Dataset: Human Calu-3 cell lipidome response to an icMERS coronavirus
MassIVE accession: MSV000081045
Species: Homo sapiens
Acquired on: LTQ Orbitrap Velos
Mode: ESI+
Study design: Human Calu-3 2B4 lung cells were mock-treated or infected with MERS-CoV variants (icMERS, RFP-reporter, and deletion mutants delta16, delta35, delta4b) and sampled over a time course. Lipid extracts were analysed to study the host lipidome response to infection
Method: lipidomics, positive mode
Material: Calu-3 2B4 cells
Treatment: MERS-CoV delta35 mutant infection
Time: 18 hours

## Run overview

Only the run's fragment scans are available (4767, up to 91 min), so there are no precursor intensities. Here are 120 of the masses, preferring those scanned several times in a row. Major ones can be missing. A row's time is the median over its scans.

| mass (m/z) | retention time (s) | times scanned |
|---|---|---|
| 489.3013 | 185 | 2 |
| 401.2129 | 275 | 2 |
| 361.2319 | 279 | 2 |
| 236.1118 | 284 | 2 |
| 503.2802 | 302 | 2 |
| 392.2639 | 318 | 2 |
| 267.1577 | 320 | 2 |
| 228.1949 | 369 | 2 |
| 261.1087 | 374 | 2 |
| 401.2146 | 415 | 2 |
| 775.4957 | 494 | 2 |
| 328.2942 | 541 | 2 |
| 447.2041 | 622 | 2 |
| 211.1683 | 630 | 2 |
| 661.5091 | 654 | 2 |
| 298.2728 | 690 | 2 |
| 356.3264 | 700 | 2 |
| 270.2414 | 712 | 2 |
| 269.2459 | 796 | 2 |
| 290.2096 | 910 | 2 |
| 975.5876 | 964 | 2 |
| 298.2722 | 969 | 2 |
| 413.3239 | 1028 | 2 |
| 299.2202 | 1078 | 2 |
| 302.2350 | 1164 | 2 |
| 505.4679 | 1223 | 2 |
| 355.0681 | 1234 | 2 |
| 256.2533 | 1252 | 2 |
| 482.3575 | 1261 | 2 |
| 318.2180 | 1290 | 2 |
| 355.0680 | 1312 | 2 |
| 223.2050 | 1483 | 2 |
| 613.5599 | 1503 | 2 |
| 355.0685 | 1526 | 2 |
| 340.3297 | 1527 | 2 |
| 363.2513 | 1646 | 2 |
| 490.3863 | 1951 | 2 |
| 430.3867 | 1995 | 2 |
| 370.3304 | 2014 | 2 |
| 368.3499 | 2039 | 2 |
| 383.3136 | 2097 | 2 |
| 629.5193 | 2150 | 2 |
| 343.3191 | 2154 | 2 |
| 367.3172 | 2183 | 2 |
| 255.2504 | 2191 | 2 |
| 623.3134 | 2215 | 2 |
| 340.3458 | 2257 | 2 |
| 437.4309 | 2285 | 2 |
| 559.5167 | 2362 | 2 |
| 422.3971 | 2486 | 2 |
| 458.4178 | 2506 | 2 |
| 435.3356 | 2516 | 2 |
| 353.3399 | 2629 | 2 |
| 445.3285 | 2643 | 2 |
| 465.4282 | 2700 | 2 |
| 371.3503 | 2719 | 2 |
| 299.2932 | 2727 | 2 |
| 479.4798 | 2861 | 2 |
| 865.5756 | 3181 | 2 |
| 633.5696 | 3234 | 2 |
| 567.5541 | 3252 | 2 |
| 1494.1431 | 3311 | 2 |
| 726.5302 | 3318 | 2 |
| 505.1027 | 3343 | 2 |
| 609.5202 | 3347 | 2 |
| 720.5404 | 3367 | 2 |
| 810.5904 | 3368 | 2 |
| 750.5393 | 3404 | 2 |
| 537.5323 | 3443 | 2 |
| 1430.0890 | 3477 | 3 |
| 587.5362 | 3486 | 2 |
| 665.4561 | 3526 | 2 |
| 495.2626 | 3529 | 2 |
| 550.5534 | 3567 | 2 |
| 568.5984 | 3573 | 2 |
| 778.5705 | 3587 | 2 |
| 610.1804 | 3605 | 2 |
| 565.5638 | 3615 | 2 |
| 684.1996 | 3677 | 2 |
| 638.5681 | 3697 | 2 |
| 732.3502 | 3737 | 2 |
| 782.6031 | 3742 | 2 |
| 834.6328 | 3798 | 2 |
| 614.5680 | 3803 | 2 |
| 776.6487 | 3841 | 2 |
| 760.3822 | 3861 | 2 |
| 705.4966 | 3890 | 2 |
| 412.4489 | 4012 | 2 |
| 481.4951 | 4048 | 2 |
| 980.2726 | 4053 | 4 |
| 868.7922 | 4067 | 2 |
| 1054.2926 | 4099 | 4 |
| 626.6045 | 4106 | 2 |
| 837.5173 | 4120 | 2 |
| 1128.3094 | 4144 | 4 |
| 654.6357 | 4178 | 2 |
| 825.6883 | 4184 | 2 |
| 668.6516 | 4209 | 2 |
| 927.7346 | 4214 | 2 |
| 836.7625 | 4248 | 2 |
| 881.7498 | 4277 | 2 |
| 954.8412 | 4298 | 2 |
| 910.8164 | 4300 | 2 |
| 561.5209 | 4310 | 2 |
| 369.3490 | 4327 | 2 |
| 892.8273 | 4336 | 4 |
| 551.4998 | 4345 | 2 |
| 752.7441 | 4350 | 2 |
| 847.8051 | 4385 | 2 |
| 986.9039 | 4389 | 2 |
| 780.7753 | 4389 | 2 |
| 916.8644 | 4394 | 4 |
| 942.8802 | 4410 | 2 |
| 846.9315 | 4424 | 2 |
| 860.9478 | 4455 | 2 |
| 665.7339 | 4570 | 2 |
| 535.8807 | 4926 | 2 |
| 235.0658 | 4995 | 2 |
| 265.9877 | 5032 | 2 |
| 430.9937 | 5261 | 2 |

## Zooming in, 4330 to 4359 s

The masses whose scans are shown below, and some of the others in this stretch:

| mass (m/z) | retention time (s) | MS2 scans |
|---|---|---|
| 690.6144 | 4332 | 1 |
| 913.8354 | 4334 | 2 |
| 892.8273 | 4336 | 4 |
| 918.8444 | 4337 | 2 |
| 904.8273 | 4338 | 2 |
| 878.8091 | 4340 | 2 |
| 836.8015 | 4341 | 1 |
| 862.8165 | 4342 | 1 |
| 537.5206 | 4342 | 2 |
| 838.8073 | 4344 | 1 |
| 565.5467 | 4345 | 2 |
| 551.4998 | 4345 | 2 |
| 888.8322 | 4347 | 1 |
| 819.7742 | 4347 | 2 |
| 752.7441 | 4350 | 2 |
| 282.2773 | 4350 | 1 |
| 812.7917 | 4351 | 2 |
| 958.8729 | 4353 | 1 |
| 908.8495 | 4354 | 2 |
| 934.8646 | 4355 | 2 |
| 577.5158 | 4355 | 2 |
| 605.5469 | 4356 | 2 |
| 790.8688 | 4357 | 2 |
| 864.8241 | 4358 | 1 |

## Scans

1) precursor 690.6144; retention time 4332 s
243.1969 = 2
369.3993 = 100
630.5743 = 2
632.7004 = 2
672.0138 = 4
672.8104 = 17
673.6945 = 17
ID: Ion formula probably C47H80NO2+. A better scan would help confirm this.

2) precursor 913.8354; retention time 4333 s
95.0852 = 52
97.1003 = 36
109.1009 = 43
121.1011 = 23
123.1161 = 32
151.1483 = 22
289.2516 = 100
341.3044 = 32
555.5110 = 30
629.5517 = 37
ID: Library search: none. No formula scored well. Low-mass fragments fit 151.1483 C11H19+, 123.1161 C9H15+, 121.1011 C9H13+, 109.1009 C8H13+, 95.0852 C7H11+.

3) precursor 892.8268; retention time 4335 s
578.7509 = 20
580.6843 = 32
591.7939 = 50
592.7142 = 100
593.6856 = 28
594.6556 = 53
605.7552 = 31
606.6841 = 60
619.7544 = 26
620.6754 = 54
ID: Ion formula probably C56H110NO6+.

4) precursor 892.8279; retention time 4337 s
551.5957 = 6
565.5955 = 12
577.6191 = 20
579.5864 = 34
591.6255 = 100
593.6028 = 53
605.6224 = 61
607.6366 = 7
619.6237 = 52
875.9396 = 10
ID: The ion is C56H110NO6+. A better scan would help confirm this.

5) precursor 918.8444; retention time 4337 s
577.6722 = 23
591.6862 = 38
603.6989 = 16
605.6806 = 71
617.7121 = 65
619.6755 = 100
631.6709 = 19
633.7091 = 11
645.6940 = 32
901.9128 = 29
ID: Ion formula probably C58H112NO6+. A better scan would help confirm this.

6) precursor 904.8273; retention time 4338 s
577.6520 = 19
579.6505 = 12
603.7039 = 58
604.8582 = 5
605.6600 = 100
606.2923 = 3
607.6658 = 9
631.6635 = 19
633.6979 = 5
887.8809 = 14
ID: Ion formula probably C57H110NO6+. Confidence 0.74.
Peak assignments:
- 605.6600 C42H85O+

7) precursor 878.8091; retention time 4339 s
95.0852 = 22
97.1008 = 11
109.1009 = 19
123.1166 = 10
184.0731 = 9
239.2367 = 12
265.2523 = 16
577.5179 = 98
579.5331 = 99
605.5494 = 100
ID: [M+NH4]+ of TG 52:1, C55H104O6 (rule-based lipid annotation). Sum composition; the individual chains are not resolved.
Peak assignments:
- 95.0852 C7H11+
- 97.1008 C7H13+
- 109.1009 C8H13+
- 123.1166 C9H15+
- 239.2367 C16H31O+
- 265.2523 C18H33O+
- 577.5179 C37H69O4+
- 579.5331 C37H71O4+
- 605.5494 C39H73O4+

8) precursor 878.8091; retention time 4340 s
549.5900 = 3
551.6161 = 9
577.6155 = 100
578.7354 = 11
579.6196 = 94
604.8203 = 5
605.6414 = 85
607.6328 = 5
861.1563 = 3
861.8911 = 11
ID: Ion formula probably C55H108NO6+.

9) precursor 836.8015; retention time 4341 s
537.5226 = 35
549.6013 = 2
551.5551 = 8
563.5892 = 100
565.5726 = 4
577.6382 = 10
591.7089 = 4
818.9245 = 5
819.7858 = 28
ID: Ion formula probably C53H106NO5+.

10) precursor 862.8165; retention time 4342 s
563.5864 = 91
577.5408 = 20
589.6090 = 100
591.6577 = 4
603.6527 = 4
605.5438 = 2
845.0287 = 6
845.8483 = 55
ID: Ion formula probably C55H108NO5+. A better scan would help confirm this.

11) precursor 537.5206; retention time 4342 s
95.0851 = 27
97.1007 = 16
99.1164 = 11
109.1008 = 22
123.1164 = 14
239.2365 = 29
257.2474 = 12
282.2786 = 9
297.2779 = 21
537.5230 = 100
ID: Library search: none. Tentative formulas, best first: C35H69O3+ 0.83. Top candidate: [M+H]+ of C35H68O3. If C35H69O3+: peaks explained: 297.2779 C19H37O2+, 257.2474 C16H33O2+, 239.2365 C16H31O+, 123.1164 C9H15+, 109.1008 C8H13+, 99.1164 C7H15+, 97.1007 C7H13+, 95.0851 C7H11+.

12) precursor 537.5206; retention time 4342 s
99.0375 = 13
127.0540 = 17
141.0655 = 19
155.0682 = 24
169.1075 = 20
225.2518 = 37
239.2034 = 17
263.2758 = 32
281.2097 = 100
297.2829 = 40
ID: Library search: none. No formula scored well. Low-mass fragments fit 169.1075 C7H13N4O+, 141.0655 C6H9N2O2+, 127.0540 C10H7+.

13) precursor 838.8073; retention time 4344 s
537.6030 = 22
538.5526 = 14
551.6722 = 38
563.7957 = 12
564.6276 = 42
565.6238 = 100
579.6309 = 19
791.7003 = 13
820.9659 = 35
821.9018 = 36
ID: Ion formula probably C53H106NO5+. The selected precursor is its M+2 isotope peak.

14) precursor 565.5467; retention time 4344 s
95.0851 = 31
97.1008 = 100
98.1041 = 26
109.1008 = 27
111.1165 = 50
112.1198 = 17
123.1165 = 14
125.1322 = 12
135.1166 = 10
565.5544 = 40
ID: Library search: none. No formula scored well. Low-mass fragments fit 135.1166 C10H15+, 125.1322 C9H17+, 123.1165 C9H15+, 111.1165 C8H15+, 109.1008 C8H13+, 97.1008 C7H13+, 95.0851 C7H11+.

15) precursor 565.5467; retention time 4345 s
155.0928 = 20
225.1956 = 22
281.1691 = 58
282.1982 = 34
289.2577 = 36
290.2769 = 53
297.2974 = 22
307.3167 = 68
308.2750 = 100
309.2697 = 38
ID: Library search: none. No formula scored well. Low-mass fragments fit 155.0928 C6H11N4O+.

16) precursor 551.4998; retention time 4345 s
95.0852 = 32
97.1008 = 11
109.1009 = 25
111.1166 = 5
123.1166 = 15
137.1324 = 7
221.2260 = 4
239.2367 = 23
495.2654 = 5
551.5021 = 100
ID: The ion is C35H67O4+. Confidence 1.00. Likely class: Glycerolipids.
Peak assignments:
- 95.0852 C7H11+
- 97.1008 C7H13+
- 109.1009 C8H13+
- 111.1166 C8H15+
- 123.1166 C9H15+
- 137.1324 C10H17+
- 221.2260 C16H29+
- 239.2367 C16H31O+
- 551.5021 precursor

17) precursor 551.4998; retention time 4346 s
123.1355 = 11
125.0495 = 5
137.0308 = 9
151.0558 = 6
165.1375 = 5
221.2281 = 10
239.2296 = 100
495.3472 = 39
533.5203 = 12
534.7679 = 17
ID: The ion is C35H67O4+. A better scan would help confirm this.

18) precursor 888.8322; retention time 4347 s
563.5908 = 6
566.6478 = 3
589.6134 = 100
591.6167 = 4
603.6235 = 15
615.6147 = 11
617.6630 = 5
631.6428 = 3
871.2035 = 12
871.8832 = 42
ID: Ion formula probably C57H110NO5+. A better scan would help confirm this. Confidence 0.70.

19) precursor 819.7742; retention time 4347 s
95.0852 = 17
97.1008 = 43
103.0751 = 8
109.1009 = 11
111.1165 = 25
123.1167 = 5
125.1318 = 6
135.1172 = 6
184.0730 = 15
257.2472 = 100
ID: Likely formula C53H102O5 ([M+H]+, ion C53H103O5+). Confidence 0.94. Likely class: Glycerolipids.
Peak assignments:
- 95.0852 C7H11+
- 97.1008 C7H13+
- 103.0751 C5H11O2+
- 109.1009 C8H13+
- 111.1165 C8H15+
- 123.1167 C9H15+
- 125.1318 C9H17+
- 135.1172 C10H15+
- 257.2472 C16H33O2+

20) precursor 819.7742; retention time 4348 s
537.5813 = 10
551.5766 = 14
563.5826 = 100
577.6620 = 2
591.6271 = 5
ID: The ion is C53H103O5+. A better scan would help confirm this. Some main peaks are unassigned, so the spectrum may be mixed.

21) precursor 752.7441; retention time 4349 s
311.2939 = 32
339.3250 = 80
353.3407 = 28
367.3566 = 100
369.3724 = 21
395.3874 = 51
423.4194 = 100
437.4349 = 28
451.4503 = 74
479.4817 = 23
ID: Ion formula probably C48H98NO4+. Confidence 0.70.
Peak assignments:
- 311.2939 C20H39O2+
- 339.3250 C22H43O2+
- 353.3407 C23H45O2+
- 367.3566 C24H47O2+
- 369.3724 C24H49O2+
- 395.3874 C26H51O2+
- 423.4194 C28H55O2+
- 437.4349 C29H57O2+
- 451.4503 C30H59O2+
- 479.4817 C32H63O2+

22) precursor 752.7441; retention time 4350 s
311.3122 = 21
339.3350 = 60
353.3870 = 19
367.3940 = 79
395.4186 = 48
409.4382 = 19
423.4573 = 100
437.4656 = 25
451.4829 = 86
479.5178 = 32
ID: Ion formula probably C48H98NO4+.

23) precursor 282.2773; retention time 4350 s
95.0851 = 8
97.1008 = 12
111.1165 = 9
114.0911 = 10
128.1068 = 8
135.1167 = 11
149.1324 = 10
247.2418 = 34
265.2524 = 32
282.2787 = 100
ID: Tentatively the lipid FA 18:1 amide (C18H35NO, [M+H]+). Confidence 0.61.
Peak assignments:
- 95.0851 C7H11+
- 97.1008 C7H13+
- 111.1165 C8H15+
- 114.0911 C6H12NO+
- 128.1068 C7H14NO+
- 135.1167 C10H15+
- 149.1324 C11H17+
- 247.2418 C18H31+ (H2O + NH3 lost)
- 265.2524 C18H33O+ (NH3 lost)
- 282.2787 precursor

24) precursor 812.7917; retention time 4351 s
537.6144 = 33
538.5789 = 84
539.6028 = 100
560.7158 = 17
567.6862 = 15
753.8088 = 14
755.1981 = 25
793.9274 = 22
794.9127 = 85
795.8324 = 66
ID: Ion formula probably C51H104NO5+. The selected precursor is its M+2 isotope peak.

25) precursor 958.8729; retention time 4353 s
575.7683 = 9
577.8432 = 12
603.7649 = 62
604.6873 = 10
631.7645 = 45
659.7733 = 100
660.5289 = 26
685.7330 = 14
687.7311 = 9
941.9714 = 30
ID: Ion formula probably C61H116NO6+.

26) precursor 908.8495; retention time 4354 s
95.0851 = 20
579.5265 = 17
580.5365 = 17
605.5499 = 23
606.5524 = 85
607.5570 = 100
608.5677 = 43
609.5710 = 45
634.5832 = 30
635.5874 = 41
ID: The ion is C57H112NO6+. The selected precursor is its M+2 isotope peak.

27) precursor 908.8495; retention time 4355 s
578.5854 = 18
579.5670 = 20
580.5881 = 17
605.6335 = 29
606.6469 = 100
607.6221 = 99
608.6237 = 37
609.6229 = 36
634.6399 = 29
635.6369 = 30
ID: Ion formula probably C57H112NO6+. The selected precursor is its M+2 isotope peak.

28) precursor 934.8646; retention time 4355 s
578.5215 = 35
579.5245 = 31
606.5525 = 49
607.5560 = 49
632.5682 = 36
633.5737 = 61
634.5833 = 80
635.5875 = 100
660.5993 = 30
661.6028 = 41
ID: The ion is C59H114NO6+. The selected precursor is its M+2 isotope peak.

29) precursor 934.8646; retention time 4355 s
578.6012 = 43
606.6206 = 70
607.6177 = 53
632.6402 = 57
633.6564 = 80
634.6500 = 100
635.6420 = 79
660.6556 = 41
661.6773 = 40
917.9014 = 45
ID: Ion formula probably C59H114NO6+. The selected precursor is its M+2 isotope peak.

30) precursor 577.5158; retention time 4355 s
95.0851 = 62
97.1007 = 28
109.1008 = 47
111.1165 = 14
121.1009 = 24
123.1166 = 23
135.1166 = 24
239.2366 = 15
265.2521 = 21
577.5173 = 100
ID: The ion is C37H69O4+. Confidence 1.00. Likely class: Glycerolipids.
Peak assignments:
- 95.0851 C7H11+
- 97.1007 C7H13+
- 109.1008 C8H13+
- 111.1165 C8H15+
- 121.1009 C9H13+
- 123.1166 C9H15+
- 135.1166 C10H15+
- 239.2366 C16H31O+
- 265.2521 C18H33O+
- 577.5173 precursor

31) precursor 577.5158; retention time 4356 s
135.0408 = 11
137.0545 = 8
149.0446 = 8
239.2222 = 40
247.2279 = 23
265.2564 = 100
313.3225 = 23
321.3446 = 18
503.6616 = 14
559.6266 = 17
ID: Ion formula probably C37H69O4+. A better scan would help confirm this.

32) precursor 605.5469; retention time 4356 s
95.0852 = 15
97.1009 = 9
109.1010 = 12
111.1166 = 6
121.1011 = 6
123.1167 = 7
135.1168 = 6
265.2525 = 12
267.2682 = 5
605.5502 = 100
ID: The ion is C39H73O4+. Confidence 0.96. Likely class: Glycerolipids.
Peak assignments:
- 95.0852 C7H11+
- 97.1009 C7H13+
- 109.1010 C8H13+
- 111.1166 C8H15+
- 121.1011 C9H13+
- 123.1167 C9H15+
- 135.1168 C10H15+
- 265.2525 C18H33O+
- 267.2682 C18H35O+
- 605.5502 precursor

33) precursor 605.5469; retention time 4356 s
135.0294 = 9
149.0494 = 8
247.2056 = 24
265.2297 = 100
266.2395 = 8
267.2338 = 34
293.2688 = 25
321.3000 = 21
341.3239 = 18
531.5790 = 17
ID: Ion formula probably C39H73O4+. A better scan would help confirm this.

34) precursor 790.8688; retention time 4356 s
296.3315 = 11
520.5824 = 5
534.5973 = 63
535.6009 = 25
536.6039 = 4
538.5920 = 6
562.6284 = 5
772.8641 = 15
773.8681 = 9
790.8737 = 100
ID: [M+H]+ of C54H111NO; a weak lead is N,N-dioctadecyloctadecan-1-amine oxide, CCCCCCCCCCCCCCCCCC[N+]([O-])(CCCCCCCCCCCCCCCCCC)CCCCCCCCCCCCCCCCCC or something close to it. Confidence 0.59.
Peak assignments:
- 296.3315 C20H42N+
- 520.5824 C36H74N+
- 534.5973 C37H76N+
- 538.5920 C36H76NO+
- 562.6284 C39H80N+
- 772.8641 C54H110N+ (H2O lost)
- 790.8737 precursor

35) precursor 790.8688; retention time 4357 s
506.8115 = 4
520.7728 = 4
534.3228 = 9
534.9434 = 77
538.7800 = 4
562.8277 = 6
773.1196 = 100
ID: Ion formula probably C54H112NO+. A better scan would help confirm this.

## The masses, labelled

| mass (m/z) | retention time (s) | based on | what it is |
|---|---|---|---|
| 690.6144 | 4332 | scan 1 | tentatively C47H80NO2+ |
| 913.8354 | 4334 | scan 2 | unknown |
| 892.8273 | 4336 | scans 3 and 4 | tentatively C56H110NO6+ |
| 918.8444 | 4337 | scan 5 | tentatively C58H112NO6+ |
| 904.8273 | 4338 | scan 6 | tentatively C57H110NO6+ |
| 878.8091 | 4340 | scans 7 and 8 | TG 52:1, C55H104O6 [M+NH4]+ |
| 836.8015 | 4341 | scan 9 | tentatively C53H106NO5+ |
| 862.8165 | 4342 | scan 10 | tentatively C55H108NO5+ |
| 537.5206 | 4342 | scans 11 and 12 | unknown |
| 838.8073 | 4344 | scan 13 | perhaps an isotope peak of C53H106NO5+ |
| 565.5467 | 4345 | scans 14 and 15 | unknown |
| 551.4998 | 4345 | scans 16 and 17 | C35H67O4+ |
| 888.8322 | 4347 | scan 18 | tentatively C57H110NO5+ |
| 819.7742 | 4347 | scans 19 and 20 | probably C53H102O5 [M+H]+ |
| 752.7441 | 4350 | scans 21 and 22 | tentatively C48H98NO4+ |
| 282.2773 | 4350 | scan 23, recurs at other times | tentatively FA 18:1 amide, C18H35NO [M+H]+, usually a lab contaminant (perhaps background, or a peak's tail) |
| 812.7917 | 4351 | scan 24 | perhaps an isotope peak of C51H104NO5+ |
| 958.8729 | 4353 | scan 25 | tentatively C61H116NO6+ |
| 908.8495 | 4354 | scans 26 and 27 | perhaps an isotope peak of C57H112NO6+ |
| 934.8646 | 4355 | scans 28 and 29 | perhaps an isotope peak of C59H114NO6+ |
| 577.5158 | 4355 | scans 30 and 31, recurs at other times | C37H69O4+ (perhaps background, or a peak's tail) |
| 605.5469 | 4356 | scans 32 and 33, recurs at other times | C39H73O4+ (perhaps background, or a peak's tail) |
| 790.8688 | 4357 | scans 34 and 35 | tentatively N,N-dioctadecyloctadecan-1-amine oxide or an isomer, C54H111NO [M+H]+, usually a lab contaminant |
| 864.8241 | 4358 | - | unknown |